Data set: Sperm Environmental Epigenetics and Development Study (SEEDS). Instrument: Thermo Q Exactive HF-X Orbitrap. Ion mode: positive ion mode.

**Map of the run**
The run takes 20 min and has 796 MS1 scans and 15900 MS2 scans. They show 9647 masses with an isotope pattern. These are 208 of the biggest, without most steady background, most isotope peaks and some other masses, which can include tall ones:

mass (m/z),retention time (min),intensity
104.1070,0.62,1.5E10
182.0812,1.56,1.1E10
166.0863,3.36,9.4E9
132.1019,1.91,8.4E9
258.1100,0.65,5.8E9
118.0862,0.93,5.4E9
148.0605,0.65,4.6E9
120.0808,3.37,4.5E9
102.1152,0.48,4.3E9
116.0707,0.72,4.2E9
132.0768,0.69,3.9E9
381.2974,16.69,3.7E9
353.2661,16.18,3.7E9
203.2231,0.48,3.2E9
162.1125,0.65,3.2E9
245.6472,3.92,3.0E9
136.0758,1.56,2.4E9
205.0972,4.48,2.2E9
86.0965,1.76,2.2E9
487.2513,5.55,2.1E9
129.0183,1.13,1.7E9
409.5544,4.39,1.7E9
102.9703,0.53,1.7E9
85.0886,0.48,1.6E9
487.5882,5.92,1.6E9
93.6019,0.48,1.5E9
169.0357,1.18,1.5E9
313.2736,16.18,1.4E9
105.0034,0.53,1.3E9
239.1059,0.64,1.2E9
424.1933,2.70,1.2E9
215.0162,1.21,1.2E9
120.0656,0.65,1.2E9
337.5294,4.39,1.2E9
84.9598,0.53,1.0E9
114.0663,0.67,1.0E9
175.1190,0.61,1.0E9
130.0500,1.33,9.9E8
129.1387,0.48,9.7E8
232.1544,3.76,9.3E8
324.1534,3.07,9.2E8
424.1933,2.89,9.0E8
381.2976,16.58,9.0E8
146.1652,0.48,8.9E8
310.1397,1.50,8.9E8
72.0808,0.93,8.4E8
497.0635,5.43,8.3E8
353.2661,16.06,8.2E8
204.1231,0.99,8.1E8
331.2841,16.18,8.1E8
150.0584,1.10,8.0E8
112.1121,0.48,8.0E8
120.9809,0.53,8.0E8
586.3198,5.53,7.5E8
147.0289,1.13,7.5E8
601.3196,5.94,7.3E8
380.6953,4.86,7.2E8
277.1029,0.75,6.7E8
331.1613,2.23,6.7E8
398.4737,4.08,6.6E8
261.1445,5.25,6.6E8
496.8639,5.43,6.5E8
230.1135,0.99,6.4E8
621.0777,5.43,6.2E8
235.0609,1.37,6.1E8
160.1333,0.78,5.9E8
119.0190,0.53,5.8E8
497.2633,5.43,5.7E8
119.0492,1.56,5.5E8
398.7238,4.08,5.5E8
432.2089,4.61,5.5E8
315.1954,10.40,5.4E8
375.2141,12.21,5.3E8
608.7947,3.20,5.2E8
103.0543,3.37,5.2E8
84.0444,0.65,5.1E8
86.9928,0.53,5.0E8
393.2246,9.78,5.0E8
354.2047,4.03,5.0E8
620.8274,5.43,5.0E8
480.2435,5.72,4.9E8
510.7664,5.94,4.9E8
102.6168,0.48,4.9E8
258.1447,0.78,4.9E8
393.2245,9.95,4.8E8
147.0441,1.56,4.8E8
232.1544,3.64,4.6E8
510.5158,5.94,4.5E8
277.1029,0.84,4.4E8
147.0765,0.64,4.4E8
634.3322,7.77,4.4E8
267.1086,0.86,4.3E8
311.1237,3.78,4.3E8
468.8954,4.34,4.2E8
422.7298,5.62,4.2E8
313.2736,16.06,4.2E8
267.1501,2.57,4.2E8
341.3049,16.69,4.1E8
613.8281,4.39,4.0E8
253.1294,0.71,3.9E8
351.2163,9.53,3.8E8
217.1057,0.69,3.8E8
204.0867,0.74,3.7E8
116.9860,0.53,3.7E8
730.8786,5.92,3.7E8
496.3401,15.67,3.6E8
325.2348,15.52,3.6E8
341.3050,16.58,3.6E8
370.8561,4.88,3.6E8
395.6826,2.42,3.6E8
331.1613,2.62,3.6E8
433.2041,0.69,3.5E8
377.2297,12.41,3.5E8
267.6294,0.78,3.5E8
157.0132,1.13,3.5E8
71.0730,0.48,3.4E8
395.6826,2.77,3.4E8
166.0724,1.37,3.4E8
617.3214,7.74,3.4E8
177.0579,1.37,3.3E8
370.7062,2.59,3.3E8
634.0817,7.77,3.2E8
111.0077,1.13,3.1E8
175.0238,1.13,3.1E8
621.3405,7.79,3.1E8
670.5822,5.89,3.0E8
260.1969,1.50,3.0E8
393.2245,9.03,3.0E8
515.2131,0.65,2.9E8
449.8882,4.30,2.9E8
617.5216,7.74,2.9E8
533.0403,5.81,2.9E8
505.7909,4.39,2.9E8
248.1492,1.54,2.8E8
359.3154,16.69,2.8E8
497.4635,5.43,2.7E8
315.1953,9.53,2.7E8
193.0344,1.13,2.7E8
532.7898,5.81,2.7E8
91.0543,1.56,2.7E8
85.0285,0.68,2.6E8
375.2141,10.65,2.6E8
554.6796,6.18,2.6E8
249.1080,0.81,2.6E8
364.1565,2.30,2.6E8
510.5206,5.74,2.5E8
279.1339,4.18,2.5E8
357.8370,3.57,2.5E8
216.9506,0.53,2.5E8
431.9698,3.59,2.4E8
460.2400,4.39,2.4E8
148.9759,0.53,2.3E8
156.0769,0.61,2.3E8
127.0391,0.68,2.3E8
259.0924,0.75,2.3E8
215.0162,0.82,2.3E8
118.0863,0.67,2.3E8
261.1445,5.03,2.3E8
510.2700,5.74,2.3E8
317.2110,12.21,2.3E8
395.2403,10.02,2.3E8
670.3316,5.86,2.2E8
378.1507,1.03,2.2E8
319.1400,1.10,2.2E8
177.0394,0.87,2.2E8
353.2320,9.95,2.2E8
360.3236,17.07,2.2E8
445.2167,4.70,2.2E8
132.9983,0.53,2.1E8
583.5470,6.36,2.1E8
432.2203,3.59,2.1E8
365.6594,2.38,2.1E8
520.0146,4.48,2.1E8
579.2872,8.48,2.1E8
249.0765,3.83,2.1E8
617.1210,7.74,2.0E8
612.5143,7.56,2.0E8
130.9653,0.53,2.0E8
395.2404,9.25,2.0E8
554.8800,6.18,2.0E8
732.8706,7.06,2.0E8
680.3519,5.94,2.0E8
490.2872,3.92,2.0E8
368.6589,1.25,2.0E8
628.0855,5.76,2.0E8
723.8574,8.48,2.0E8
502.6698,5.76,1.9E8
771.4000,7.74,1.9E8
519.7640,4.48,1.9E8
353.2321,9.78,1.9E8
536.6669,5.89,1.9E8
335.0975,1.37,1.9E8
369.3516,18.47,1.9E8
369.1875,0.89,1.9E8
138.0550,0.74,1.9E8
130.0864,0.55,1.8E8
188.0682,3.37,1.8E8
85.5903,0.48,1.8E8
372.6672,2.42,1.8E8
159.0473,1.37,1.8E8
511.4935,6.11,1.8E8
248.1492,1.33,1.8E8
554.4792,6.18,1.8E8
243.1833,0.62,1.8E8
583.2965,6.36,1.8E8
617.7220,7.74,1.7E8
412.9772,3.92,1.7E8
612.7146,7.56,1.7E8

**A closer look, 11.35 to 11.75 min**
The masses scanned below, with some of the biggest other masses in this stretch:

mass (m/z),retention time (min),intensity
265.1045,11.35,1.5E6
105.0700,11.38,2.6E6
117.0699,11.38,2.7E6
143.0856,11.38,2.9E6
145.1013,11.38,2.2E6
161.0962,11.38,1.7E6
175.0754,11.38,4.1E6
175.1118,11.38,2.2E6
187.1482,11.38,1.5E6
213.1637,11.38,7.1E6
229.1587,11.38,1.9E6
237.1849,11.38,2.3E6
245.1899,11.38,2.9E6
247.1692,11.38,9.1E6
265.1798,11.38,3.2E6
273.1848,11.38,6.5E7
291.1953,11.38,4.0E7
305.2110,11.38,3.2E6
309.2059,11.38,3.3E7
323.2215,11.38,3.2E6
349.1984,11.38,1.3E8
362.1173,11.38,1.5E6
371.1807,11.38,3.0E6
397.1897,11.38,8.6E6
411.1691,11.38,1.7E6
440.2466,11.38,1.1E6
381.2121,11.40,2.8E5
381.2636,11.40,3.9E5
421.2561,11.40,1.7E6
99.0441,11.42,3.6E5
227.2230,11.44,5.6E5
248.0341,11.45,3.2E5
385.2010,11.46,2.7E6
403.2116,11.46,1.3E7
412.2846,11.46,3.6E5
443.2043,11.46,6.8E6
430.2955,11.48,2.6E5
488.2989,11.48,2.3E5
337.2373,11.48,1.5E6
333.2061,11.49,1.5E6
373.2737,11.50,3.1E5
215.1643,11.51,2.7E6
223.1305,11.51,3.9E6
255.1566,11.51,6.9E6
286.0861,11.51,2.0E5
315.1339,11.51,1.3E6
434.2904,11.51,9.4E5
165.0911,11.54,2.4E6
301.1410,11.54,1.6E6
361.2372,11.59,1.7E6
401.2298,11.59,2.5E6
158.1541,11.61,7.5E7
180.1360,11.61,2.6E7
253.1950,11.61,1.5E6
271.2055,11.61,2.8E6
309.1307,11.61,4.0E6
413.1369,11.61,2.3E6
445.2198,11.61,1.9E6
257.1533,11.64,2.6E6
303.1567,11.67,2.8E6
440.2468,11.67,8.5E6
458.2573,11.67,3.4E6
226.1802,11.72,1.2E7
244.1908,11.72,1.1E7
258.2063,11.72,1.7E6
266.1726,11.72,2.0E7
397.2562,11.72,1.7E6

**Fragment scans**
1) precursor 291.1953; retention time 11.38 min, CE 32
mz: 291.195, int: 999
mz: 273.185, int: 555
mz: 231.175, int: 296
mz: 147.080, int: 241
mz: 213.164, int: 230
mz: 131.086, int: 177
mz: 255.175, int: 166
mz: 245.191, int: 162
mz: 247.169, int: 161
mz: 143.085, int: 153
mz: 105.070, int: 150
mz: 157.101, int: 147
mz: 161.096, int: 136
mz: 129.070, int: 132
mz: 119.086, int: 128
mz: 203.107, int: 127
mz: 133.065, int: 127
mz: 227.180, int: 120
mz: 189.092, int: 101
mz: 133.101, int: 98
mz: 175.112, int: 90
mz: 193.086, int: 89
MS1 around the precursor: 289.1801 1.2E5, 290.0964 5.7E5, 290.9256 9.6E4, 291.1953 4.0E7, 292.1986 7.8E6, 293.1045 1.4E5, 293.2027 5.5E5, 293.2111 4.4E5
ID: Ion formula C18H27O3+; adduct and structure open.
Assigned peaks:
- 105.070 = C8H9+
- 119.086 = C9H11+
- 129.070 = C10H9+
- 131.086 = C10H11+
- 133.065 = C9H9O+
- 133.101 = C10H13+
- 143.085 = C11H11+
- 147.080 = C10H11O+
- 157.101 = C12H13+
- 161.096 = C11H13O+
- 175.112 = C12H15O+
- 193.086 = C11H13O3+ (C7H14 lost)
- 203.107 = C13H15O2+ (C5H12O lost)
- 213.164 = C16H21+ (C2H6O3 lost)
- 227.180 = C17H23+ (CH2O2 + H2O lost)
- 231.175 = C16H23O+ (C2H4O2 lost)
- 245.191 = C17H25O+ (CH2O2 lost)
- 247.169 = C16H23O2+ (C2H4O lost)
- 255.175 = C18H23O+ (2 H2O lost)
- 273.185 = C18H25O2+ (H2O lost)
- 291.195 = precursor

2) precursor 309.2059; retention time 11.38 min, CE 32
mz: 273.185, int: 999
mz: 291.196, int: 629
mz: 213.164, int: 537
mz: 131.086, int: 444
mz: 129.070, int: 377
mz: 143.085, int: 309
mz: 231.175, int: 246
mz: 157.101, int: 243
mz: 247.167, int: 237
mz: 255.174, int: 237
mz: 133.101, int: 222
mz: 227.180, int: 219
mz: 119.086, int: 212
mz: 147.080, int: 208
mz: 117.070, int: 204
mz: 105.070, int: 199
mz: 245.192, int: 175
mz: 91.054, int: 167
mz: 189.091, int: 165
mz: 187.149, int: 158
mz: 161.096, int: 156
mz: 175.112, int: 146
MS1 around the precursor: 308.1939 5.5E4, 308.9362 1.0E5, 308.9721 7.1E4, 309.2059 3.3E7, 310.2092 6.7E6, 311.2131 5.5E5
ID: Likely 2,3-dinor-15-F2t-IsoP, CCCCCC(O)C=CC1C(O)CC(O)C1CC=CCC(=O)O (C18H30O5, [M+H-H2O]+).
Ranked candidates for C18H30O5 [M+H-H2O]+:
- 2,3-dinor-15-F2t-IsoP, CCCCCC(O)C=CC1C(O)CC(O)C1CC=CCC(=O)O, p=79%
- something else, p=21%
Assigned peaks:
- 91.054 = C7H7+
- 105.070 = C8H9+
- 117.070 = C9H9+
- 119.086 = C9H11+
- 129.070 = C10H9+
- 131.086 = C10H11+
- 133.101 = C10H13+
- 143.085 = C11H11+
- 147.080 = C10H11O+
- 157.101 = C12H13+
- 161.096 = C11H13O+
- 175.112 = C12H15O+
- 187.149 = C14H19+
- 213.164 = C16H21+
- 227.180 = C17H23+
- 231.175 = C16H23O+ (C2H6O3 lost)
- 255.174 = C18H23O+ (3 H2O lost)
- 273.185 = C18H25O2+ (2 H2O lost)
- 291.196 = C18H27O3+ (H2O lost)

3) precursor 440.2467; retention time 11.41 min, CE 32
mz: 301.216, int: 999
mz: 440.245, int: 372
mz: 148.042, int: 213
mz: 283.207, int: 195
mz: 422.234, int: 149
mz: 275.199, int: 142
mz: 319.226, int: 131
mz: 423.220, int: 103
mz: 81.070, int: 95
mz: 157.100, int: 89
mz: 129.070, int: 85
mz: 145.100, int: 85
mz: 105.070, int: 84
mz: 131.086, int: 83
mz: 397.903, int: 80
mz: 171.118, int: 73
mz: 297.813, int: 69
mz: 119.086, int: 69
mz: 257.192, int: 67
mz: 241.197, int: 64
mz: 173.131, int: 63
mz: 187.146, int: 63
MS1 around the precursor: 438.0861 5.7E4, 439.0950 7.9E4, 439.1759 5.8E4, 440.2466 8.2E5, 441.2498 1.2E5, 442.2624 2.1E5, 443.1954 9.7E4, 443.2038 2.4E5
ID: Ion formula C23H38NO5S+; adduct and structure open.
Assigned peaks:
- 81.070 = C6H9+
- 105.070 = C8H9+
- 119.086 = C9H11+
- 129.070 = C10H9+
- 131.086 = C10H11+
- 148.042 = C5H10NO2S+
- 283.207 = C20H27O+
- 301.216 = C20H29O2+
- 423.220 = C23H35O5S+ (NH3 lost)
- 440.245 = precursor

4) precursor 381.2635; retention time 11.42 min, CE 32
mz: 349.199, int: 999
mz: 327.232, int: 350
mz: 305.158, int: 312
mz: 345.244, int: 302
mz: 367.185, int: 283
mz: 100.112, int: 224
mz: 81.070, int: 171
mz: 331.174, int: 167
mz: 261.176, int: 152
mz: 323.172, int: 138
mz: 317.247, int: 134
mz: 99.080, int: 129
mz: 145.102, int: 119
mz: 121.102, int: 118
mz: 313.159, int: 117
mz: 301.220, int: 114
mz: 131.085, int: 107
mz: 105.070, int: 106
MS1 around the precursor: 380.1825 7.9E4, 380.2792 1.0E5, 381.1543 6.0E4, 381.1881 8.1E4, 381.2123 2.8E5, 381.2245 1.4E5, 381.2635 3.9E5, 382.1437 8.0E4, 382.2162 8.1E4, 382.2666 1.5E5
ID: Best ion formula, uncertain: C22H37O5+. Some main peaks are unassigned, so the spectrum may be mixed. The spectrum may be mixed.

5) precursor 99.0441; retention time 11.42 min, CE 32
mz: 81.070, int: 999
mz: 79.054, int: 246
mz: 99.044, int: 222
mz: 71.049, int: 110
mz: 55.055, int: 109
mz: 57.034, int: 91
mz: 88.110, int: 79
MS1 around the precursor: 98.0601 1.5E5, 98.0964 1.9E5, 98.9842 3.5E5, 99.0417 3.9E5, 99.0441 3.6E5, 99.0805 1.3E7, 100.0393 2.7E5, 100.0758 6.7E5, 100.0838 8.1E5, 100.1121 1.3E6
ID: Best ion formula, uncertain: C5H7O2+. This spectrum alone may not be enough to confirm it. The spectrum may be mixed.

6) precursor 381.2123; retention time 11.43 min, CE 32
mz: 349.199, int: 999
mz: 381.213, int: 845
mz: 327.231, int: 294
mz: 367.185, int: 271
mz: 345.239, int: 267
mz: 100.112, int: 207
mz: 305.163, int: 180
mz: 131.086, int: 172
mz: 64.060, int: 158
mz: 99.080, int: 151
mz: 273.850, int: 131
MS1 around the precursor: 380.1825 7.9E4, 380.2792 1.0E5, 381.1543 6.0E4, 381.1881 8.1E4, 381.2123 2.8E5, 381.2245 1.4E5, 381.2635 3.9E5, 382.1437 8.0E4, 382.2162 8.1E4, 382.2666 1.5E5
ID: Fragments with one fitting formula: 131.086 C10H11+, 100.112 C6H14N+. The spectrum may be mixed.

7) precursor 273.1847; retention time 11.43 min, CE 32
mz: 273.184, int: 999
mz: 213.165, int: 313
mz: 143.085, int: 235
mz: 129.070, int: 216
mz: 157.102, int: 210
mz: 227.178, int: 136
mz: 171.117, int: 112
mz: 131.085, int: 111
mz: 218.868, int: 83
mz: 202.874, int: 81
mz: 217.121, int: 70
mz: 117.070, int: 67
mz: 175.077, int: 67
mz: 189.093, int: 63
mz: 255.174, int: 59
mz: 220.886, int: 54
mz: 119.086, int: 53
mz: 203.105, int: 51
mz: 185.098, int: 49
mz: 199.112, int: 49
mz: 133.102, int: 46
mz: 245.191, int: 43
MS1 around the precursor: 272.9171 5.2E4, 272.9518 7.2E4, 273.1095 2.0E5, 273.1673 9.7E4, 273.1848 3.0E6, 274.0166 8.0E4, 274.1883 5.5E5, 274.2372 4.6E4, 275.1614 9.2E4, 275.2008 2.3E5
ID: Comes out with scan 2, which has this ion among its fragments, so it may be a piece formed before the scan. Without that clue: Ion formula C18H25O2+; adduct and structure open. Possibly formed in the source.
Assigned peaks:
- 117.070 = C9H9+
- 119.086 = C9H11+
- 129.070 = C10H9+
- 131.085 = C10H11+
- 133.102 = C10H13+
- 143.085 = C11H11+
- 171.117 = C13H15+
- 199.112 = C14H15O+ (C4H10O lost)
- 213.165 = C16H21+ (C2H4O2 lost)
- 245.191 = C17H25O+ (CO lost)
- 255.174 = C18H23O+ (H2O lost)
- 273.184 = precursor

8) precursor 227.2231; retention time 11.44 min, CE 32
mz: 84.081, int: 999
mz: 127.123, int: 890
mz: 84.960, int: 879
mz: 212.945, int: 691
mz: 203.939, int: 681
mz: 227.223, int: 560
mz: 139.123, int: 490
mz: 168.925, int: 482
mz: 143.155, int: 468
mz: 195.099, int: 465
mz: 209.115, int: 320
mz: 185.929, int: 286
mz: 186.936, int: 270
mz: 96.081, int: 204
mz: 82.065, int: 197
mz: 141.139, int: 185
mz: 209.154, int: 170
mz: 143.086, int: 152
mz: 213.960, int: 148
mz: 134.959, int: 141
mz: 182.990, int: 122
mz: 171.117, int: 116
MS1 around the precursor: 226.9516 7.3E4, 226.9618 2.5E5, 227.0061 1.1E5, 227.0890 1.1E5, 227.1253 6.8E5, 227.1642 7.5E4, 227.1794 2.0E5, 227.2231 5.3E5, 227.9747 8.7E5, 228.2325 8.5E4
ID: Best ion formula, uncertain: C12H27N4+. Some main peaks are unassigned, so the spectrum may be mixed. The spectrum may be mixed.

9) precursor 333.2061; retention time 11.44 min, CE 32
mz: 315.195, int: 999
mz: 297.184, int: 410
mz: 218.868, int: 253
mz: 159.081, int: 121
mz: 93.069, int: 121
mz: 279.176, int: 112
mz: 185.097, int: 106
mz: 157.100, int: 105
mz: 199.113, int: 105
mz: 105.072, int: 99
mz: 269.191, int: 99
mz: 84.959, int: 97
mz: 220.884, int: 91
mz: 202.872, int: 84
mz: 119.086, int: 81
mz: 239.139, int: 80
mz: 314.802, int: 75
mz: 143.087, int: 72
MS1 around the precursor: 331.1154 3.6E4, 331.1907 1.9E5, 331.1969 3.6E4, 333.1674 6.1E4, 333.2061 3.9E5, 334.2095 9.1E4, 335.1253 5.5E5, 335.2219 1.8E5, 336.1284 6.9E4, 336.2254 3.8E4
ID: Mass differences fit H2O to 315.195. Fragments with one fitting formula: 119.086 C9H11+, 93.069 C7H9+.

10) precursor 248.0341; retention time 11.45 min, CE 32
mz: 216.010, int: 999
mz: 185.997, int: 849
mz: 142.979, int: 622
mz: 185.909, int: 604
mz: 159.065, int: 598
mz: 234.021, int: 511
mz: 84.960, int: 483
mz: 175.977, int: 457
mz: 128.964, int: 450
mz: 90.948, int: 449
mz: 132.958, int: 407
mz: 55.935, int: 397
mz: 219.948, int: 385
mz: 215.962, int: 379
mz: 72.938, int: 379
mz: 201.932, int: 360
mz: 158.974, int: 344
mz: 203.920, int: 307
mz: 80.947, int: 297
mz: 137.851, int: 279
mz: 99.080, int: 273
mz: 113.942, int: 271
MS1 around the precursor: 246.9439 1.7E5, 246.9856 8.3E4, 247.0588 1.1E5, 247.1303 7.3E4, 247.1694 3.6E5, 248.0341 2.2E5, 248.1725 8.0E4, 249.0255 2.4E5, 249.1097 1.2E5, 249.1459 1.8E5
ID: Likely inorganic or metal-containing ion. The spectrum may be mixed.

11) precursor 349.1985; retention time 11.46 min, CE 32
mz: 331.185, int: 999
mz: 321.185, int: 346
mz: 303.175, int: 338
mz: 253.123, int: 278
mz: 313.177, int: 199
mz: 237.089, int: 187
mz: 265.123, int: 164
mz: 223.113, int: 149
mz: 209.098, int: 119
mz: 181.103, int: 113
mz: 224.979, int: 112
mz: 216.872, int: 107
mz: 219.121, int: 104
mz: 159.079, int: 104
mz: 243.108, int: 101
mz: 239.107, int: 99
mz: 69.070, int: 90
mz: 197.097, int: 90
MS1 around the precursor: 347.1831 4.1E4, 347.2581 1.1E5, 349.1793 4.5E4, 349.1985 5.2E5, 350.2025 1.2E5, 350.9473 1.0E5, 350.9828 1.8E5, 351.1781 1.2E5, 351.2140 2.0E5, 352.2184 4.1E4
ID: Mass differences fit 2 H2O to 313.177. Fragments with one fitting formula: 69.070 C5H9+.

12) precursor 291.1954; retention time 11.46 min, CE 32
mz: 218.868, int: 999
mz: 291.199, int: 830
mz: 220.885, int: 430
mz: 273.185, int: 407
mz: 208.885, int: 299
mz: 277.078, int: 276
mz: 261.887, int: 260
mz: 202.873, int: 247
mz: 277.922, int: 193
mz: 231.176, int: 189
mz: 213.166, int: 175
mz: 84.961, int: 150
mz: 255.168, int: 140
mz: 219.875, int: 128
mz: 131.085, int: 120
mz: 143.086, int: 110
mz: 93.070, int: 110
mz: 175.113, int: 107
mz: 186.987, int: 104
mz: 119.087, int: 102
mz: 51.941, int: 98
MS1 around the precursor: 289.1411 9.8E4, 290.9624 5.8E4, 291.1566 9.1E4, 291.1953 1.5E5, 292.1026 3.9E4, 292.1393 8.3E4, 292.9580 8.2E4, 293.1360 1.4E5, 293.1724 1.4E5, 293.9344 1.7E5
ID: Comes out with scan 2, and the two masses fit one molecule, C18H30O5, as [M+H-H2O]+ there and [M+H-2H2O]+ here. From this scan alone: Mass differences fit H2O to 273.185. Fragments with one fitting formula: 143.086 C11H11+, 131.085 C10H11+, 93.070 C7H9+.

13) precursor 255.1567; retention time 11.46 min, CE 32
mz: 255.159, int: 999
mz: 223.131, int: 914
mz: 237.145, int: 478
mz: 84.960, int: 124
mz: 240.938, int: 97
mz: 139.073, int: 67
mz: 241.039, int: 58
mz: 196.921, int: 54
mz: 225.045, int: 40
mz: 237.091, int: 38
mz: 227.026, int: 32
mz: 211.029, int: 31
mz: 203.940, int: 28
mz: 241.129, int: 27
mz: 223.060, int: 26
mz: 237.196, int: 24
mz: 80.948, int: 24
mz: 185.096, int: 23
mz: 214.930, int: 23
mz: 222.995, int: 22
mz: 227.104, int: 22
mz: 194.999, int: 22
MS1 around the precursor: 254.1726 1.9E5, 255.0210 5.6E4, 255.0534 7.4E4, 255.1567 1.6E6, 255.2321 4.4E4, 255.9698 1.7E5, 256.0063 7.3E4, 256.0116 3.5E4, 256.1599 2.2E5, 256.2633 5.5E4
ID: Mass differences fit H2O to 237.145, CH4O to 223.131. Formula candidates: C12H24NaO4+, score 0.32.

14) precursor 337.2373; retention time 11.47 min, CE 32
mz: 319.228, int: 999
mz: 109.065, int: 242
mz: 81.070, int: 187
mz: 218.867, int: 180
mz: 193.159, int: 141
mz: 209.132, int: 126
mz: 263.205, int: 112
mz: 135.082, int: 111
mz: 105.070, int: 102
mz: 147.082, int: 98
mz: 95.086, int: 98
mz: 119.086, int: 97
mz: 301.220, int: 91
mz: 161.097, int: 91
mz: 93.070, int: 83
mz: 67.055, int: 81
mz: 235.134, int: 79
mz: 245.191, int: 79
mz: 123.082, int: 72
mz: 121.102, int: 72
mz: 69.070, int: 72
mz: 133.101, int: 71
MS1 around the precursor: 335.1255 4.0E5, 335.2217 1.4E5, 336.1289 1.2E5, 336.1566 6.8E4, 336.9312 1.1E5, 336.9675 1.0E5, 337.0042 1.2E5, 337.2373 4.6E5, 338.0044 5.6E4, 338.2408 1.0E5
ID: Likely formula C20H32O4 ([M+H]+, ion C20H33O4+).
Ranked candidates for C20H32O4 [M+H]+:
- Bicyclo Prostaglandin E1, CCCCC1C(=O)CCC2C(CCCCCCC(=O)O)C(=O)CC12, p=19%
- PGB1, CCCCCC(O)C=CC1=C(CCCCCCC(=O)O)C(=O)CC1, p=13%
- CCCCCC(O)C=CC1=C(CCCCCCC(=O)O)CCC1=O, p=4%
- something else, p=64%
Assigned peaks:
- 67.055 = C5H7+
- 69.070 = C5H9+
- 81.070 = C6H9+
- 93.070 = C7H9+
- 95.086 = C7H11+
- 105.070 = C8H9+
- 109.065 = C7H9O+
- 119.086 = C9H11+
- 121.102 = C9H13+
- 133.101 = C10H13+
- 147.082 = C10H11O+
- 161.097 = C11H13O+
- 193.159 = C13H21O+
- 235.134 = C14H19O3+
- 245.191 = C17H25O+ (C3H8O3 lost)
- 319.228 = C20H31O3+ (H2O lost)

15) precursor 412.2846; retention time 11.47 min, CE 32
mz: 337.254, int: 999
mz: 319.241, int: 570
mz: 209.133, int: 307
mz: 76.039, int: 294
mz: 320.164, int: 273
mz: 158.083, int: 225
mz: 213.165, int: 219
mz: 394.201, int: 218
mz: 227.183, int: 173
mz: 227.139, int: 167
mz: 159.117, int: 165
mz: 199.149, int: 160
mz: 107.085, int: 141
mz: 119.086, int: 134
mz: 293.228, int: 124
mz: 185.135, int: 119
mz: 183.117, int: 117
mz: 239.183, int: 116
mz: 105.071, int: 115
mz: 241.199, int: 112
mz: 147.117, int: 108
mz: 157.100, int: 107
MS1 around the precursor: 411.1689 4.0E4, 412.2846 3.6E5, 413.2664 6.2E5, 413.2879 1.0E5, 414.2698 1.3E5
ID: Mass differences fit C2H5NO2 to 337.254. Fragments with one fitting formula: 159.117 C12H15+, 147.117 C11H15+, 119.086 C9H11+, 107.085 C8H11+, 76.039 C2H6NO2+.

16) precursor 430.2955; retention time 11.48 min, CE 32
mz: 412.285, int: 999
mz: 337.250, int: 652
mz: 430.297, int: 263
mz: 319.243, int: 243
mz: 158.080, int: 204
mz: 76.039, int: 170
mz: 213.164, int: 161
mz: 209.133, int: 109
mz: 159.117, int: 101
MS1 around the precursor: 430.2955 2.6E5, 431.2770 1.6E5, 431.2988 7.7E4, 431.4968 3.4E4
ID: glycocholic acid, CC(CCC(=O)NCC(=O)O)C1CCC2C3C(O)CC4CC(O)CCC4(C)C3CC(O)C12C or a close isomer (C26H43NO6, [M+H-2H2O]+).
Ranked candidates for C26H43NO6 [M+H-2H2O]+:
- glycocholic acid, CC(CCC(=O)NCC(=O)O)C1CCC2C3C(O)CC4CC(O)CCC4(C)C3CC(O)C12C, p=44%
- something else, p=56%
Assigned peaks:
- 76.039 = C2H6NO2+
- 159.117 = C12H15+
- 209.133 = C16H17+
- 213.164 = C16H21+
- 319.243 = C24H31+
- 412.285 = C26H38NO3+ (H2O lost)
- 430.297 = precursor

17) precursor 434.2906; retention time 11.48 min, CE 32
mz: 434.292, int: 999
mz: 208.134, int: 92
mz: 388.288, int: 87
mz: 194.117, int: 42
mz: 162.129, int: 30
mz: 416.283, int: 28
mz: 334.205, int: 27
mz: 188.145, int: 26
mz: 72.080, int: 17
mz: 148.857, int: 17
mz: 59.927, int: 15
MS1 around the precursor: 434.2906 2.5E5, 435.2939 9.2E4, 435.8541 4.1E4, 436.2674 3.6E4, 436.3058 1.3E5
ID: Ion formula C25H40NO5+; adduct and structure open. A better scan would help confirm this.

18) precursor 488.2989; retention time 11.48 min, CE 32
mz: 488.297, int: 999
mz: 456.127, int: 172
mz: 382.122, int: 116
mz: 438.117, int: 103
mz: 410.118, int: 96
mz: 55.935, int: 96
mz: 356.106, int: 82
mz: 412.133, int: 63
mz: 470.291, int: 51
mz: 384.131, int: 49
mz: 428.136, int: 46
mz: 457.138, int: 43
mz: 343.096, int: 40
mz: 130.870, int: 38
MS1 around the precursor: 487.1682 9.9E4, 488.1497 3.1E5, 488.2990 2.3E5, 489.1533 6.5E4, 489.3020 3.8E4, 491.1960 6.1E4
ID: Best ion formula, uncertain: C26H43NNaO6+. Another ion of the same compound would help confirm this. The spectrum may be mixed.

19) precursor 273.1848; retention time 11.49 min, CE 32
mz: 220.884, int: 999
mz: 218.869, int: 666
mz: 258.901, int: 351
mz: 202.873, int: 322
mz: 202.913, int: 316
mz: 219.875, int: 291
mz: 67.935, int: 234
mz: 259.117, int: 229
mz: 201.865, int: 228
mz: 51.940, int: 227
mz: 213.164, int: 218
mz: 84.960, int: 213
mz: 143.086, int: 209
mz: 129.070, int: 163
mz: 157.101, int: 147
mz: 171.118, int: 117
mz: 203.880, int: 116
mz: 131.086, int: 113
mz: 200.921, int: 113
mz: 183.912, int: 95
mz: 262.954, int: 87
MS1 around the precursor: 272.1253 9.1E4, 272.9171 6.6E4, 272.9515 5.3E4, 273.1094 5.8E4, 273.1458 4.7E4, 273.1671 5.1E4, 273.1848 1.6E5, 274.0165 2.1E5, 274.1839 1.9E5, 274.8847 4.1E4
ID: Comes out with scan 2, which has this ion among its fragments, so it may be a piece formed before the scan. Without that clue: Ion formula C18H25O2+; adduct and structure open. Possibly formed in the source. Some main peaks are unassigned, so the spectrum may be mixed. The spectrum may be mixed.

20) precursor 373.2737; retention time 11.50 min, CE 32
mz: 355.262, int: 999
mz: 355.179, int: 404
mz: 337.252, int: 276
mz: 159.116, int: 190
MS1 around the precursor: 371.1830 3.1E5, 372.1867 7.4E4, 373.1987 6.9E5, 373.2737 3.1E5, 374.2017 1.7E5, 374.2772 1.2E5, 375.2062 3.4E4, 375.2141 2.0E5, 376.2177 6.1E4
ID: Ion formula C24H37O3+; adduct and structure open. Likely class: Steroids and steroid derivatives. The spectrum may be mixed.
Assigned peaks:
- 159.116 = C12H15+
- 337.252 = C24H33O+ (2 H2O lost)
- 355.262 = C24H35O2+ (H2O lost)

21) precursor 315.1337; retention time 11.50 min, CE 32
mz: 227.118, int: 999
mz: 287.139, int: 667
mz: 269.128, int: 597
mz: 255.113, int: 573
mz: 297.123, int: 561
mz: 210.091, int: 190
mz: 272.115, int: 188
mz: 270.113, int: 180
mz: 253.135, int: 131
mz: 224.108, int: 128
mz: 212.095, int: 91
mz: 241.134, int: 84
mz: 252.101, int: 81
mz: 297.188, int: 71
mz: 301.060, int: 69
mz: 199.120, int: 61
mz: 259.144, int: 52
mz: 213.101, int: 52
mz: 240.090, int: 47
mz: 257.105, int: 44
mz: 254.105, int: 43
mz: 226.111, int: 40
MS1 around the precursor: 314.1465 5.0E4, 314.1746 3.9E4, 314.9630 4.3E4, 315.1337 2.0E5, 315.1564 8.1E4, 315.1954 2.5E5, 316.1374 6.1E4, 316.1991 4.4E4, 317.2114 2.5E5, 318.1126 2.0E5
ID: Likely formula C17H18N2O4 ([M+H]+, ion C17H19N2O4+). Likely class: Tetrapyrroles and derivatives.
Ranked candidates for C17H18N2O4 [M+H]+:
- C=CC1=C(C)C(=O)NC1=Cc1[nH]c(C=O)c(CCC(=O)O)c1C, p=18%
- C=CC1=C(C)C(=Cc2[nH]c(C=O)c(CCC(=O)O)c2C)NC1=O, p=9%
- something else, p=73%
Assigned peaks:
- 210.091 = C14H12NO+
- 224.108 = C15H14NO+ (C2H5NO3 lost)
- 227.118 = C14H15N2O+ (C3H4O3 lost)
- 241.134 = C15H17N2O+ (C2H2O3 lost)
- 255.113 = C15H15N2O2+ (C2H4O2 lost)
- 259.144 = C15H19N2O2+ (C2O2 lost)
- 269.128 = C16H17N2O2+ (CH2O2 lost)
- 270.113 = C16H16NO3+ (CH3NO lost)
- 287.139 = C16H19N2O3+ (CO lost)
- 297.123 = C17H17N2O3+ (H2O lost)

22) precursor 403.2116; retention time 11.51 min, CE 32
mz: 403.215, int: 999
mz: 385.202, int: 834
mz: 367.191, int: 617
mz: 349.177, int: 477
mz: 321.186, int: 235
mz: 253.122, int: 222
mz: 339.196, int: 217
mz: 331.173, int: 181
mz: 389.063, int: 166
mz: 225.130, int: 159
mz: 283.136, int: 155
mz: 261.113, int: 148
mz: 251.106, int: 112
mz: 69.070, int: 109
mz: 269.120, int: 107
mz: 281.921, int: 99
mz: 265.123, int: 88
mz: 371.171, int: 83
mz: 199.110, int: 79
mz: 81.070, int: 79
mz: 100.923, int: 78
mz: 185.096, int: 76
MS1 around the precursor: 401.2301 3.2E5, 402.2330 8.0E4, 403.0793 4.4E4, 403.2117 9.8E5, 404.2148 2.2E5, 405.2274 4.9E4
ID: Mass differences fit H2O to 385.202, 2 H2O to 367.191, CH2O2 + H2O to 339.196. Fragments with one fitting formula: 81.070 C6H9+, 69.070 C5H9+.

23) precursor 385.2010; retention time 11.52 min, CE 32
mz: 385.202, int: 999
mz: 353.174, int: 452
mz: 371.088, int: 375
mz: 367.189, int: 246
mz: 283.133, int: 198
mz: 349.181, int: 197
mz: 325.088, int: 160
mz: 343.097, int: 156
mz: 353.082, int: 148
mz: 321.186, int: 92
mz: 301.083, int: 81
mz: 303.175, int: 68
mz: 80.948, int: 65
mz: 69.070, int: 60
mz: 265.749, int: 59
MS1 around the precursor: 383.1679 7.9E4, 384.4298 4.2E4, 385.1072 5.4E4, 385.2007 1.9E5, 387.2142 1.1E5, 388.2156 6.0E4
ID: Ion formula C23H29O5+; adduct and structure open. A better scan would help confirm this.

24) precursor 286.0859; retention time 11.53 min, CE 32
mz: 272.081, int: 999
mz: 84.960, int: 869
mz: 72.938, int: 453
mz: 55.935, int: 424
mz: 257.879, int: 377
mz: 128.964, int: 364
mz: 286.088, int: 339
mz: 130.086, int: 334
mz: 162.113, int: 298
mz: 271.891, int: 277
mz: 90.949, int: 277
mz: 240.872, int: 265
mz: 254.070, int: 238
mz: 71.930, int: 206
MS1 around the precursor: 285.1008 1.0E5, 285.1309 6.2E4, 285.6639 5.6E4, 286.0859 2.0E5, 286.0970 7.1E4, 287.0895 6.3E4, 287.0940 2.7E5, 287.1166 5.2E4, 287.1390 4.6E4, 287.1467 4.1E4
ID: Fragments with one fitting formula: 130.086 C6H12NO2+.

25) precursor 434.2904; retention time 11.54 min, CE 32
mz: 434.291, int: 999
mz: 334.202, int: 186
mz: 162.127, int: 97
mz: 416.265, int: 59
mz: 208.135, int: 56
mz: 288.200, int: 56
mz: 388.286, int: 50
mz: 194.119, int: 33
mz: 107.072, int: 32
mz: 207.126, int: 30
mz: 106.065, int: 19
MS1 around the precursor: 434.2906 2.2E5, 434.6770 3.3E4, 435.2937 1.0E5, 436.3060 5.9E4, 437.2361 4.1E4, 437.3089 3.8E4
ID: Ion formula C25H40NO5+; adduct and structure open.
Assigned peaks:
- 106.065 = C7H8N+
- 107.072 = C7H9N+•
- 162.127 = C11H16N+
- 207.126 = C12H17NO2+•
- 334.202 = C19H28NO4+
- 388.286 = C24H38NO3+ (CH2O2 lost)
- 434.291 = precursor

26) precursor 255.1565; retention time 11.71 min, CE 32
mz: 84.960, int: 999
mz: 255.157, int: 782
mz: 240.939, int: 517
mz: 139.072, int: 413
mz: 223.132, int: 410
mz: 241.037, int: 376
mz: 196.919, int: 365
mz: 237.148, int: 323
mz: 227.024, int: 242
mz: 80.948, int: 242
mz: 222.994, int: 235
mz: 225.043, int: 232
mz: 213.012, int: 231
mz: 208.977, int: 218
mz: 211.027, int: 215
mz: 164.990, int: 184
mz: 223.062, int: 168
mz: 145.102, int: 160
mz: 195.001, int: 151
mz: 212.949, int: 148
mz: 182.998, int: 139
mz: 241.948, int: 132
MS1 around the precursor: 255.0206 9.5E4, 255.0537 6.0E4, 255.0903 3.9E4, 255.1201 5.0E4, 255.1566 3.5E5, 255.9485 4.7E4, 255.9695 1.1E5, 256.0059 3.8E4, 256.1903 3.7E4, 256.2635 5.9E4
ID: Not annotated.

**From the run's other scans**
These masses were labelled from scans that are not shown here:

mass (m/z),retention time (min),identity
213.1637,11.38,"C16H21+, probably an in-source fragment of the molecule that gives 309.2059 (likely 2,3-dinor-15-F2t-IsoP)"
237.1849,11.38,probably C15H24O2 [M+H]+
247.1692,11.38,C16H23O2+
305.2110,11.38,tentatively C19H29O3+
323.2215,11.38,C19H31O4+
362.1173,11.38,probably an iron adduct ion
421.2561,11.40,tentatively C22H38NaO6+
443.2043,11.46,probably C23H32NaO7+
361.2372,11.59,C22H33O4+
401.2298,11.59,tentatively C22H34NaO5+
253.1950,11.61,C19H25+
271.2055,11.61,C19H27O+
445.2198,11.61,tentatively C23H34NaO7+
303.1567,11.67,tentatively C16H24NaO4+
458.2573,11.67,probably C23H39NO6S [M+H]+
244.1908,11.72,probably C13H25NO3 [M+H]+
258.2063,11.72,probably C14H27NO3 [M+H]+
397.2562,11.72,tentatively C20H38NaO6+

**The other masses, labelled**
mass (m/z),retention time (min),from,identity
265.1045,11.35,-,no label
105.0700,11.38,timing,"probably an in-source fragment of the molecule that gives 309.2059 (likely 2,3-dinor-15-F2t-IsoP)"
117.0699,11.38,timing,"probably an in-source fragment of the molecule that gives 309.2059 (likely 2,3-dinor-15-F2t-IsoP)"
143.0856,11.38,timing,"probably an in-source fragment of the molecule that gives 309.2059 (likely 2,3-dinor-15-F2t-IsoP)"
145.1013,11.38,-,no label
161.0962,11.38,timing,"probably an in-source fragment of the molecule that gives 309.2059 (likely 2,3-dinor-15-F2t-IsoP)"
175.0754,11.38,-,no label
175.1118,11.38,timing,"probably an in-source fragment of the molecule that gives 309.2059 (likely 2,3-dinor-15-F2t-IsoP)"
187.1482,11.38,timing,"probably an in-source fragment of the molecule that gives 309.2059 (likely 2,3-dinor-15-F2t-IsoP)"
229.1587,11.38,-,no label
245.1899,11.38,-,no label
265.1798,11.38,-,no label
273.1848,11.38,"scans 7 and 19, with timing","C18H25O2+, probably an in-source fragment of the molecule that gives 309.2059 (likely 2,3-dinor-15-F2t-IsoP)"
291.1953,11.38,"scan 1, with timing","probably [M+H-2H2O]+ of the molecule that gives 309.2059 (likely 2,3-dinor-15-F2t-IsoP)"
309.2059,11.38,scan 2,"likely 2,3-dinor-15-F2t-IsoP, C18H30O5 [M+H-H2O]+"
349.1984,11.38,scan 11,no label
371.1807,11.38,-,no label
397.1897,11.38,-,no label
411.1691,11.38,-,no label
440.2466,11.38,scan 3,C23H38NO5S+
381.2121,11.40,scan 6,no label
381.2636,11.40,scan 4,tentatively C22H37O5+ (the spectrum may be mixed)
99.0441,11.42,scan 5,tentatively C5H7O2+ (the spectrum may be mixed)
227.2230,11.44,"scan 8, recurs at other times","tentatively C12H27N4+ (the spectrum may be mixed) (perhaps background, or a peak's tail)"
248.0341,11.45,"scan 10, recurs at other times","probably an inorganic or metal-containing ion (perhaps background, or a peak's tail)"
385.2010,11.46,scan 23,probably C23H29O5+
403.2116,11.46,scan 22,no label
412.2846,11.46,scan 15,no label
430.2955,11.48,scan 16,"glycocholic acid or an isomer, C26H43NO6 [M+H-2H2O]+"
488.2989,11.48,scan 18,tentatively C26H43NNaO6+ (the spectrum may be mixed)
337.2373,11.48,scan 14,probably C20H32O4 [M+H]+
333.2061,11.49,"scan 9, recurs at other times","no label (perhaps background, or a peak's tail)"
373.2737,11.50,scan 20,C24H37O3+ (the spectrum may be mixed)
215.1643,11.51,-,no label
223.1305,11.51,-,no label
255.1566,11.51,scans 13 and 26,no label
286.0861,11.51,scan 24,no label
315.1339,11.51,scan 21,probably C17H18N2O4 [M+H]+
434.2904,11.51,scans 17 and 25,probably C25H40NO5+
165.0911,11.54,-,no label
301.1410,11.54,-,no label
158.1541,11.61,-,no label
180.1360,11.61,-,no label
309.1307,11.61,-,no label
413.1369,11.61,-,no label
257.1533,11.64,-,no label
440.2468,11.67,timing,probably [M+H-H2O]+ of the molecule that gives 458.2573 (C23H39NO6S)
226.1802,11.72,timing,probably [M+H-H2O]+ of the molecule that gives 244.1908 (C13H25NO3)
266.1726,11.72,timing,probably [M+Na]+ of the molecule that gives 244.1908 (C13H25NO3)

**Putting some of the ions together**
- At 11.38 min, 10 masses probably come from one molecule, likely 2,3-dinor-15-F2t-IsoP (C18H30O5): 309.2059 [M+H-H2O]+, 291.1953 [M+H-2H2O]+, 105.0700 fragment, 117.0699 fragment, 143.0856 fragment, 161.0962 fragment, 175.1118 fragment, 187.1482 fragment, 213.1637 fragment and 273.1848 fragment.
- At 11.67 min, 2 masses probably come from one molecule, C23H39NO6S: 458.2573 [M+H]+ and 440.2468 [M+H-H2O]+.
- At 11.72 min, 3 masses probably come from one molecule, C13H25NO3: 244.1908 [M+H]+, 266.1726 [M+Na]+ and 226.1802 [M+H-H2O]+.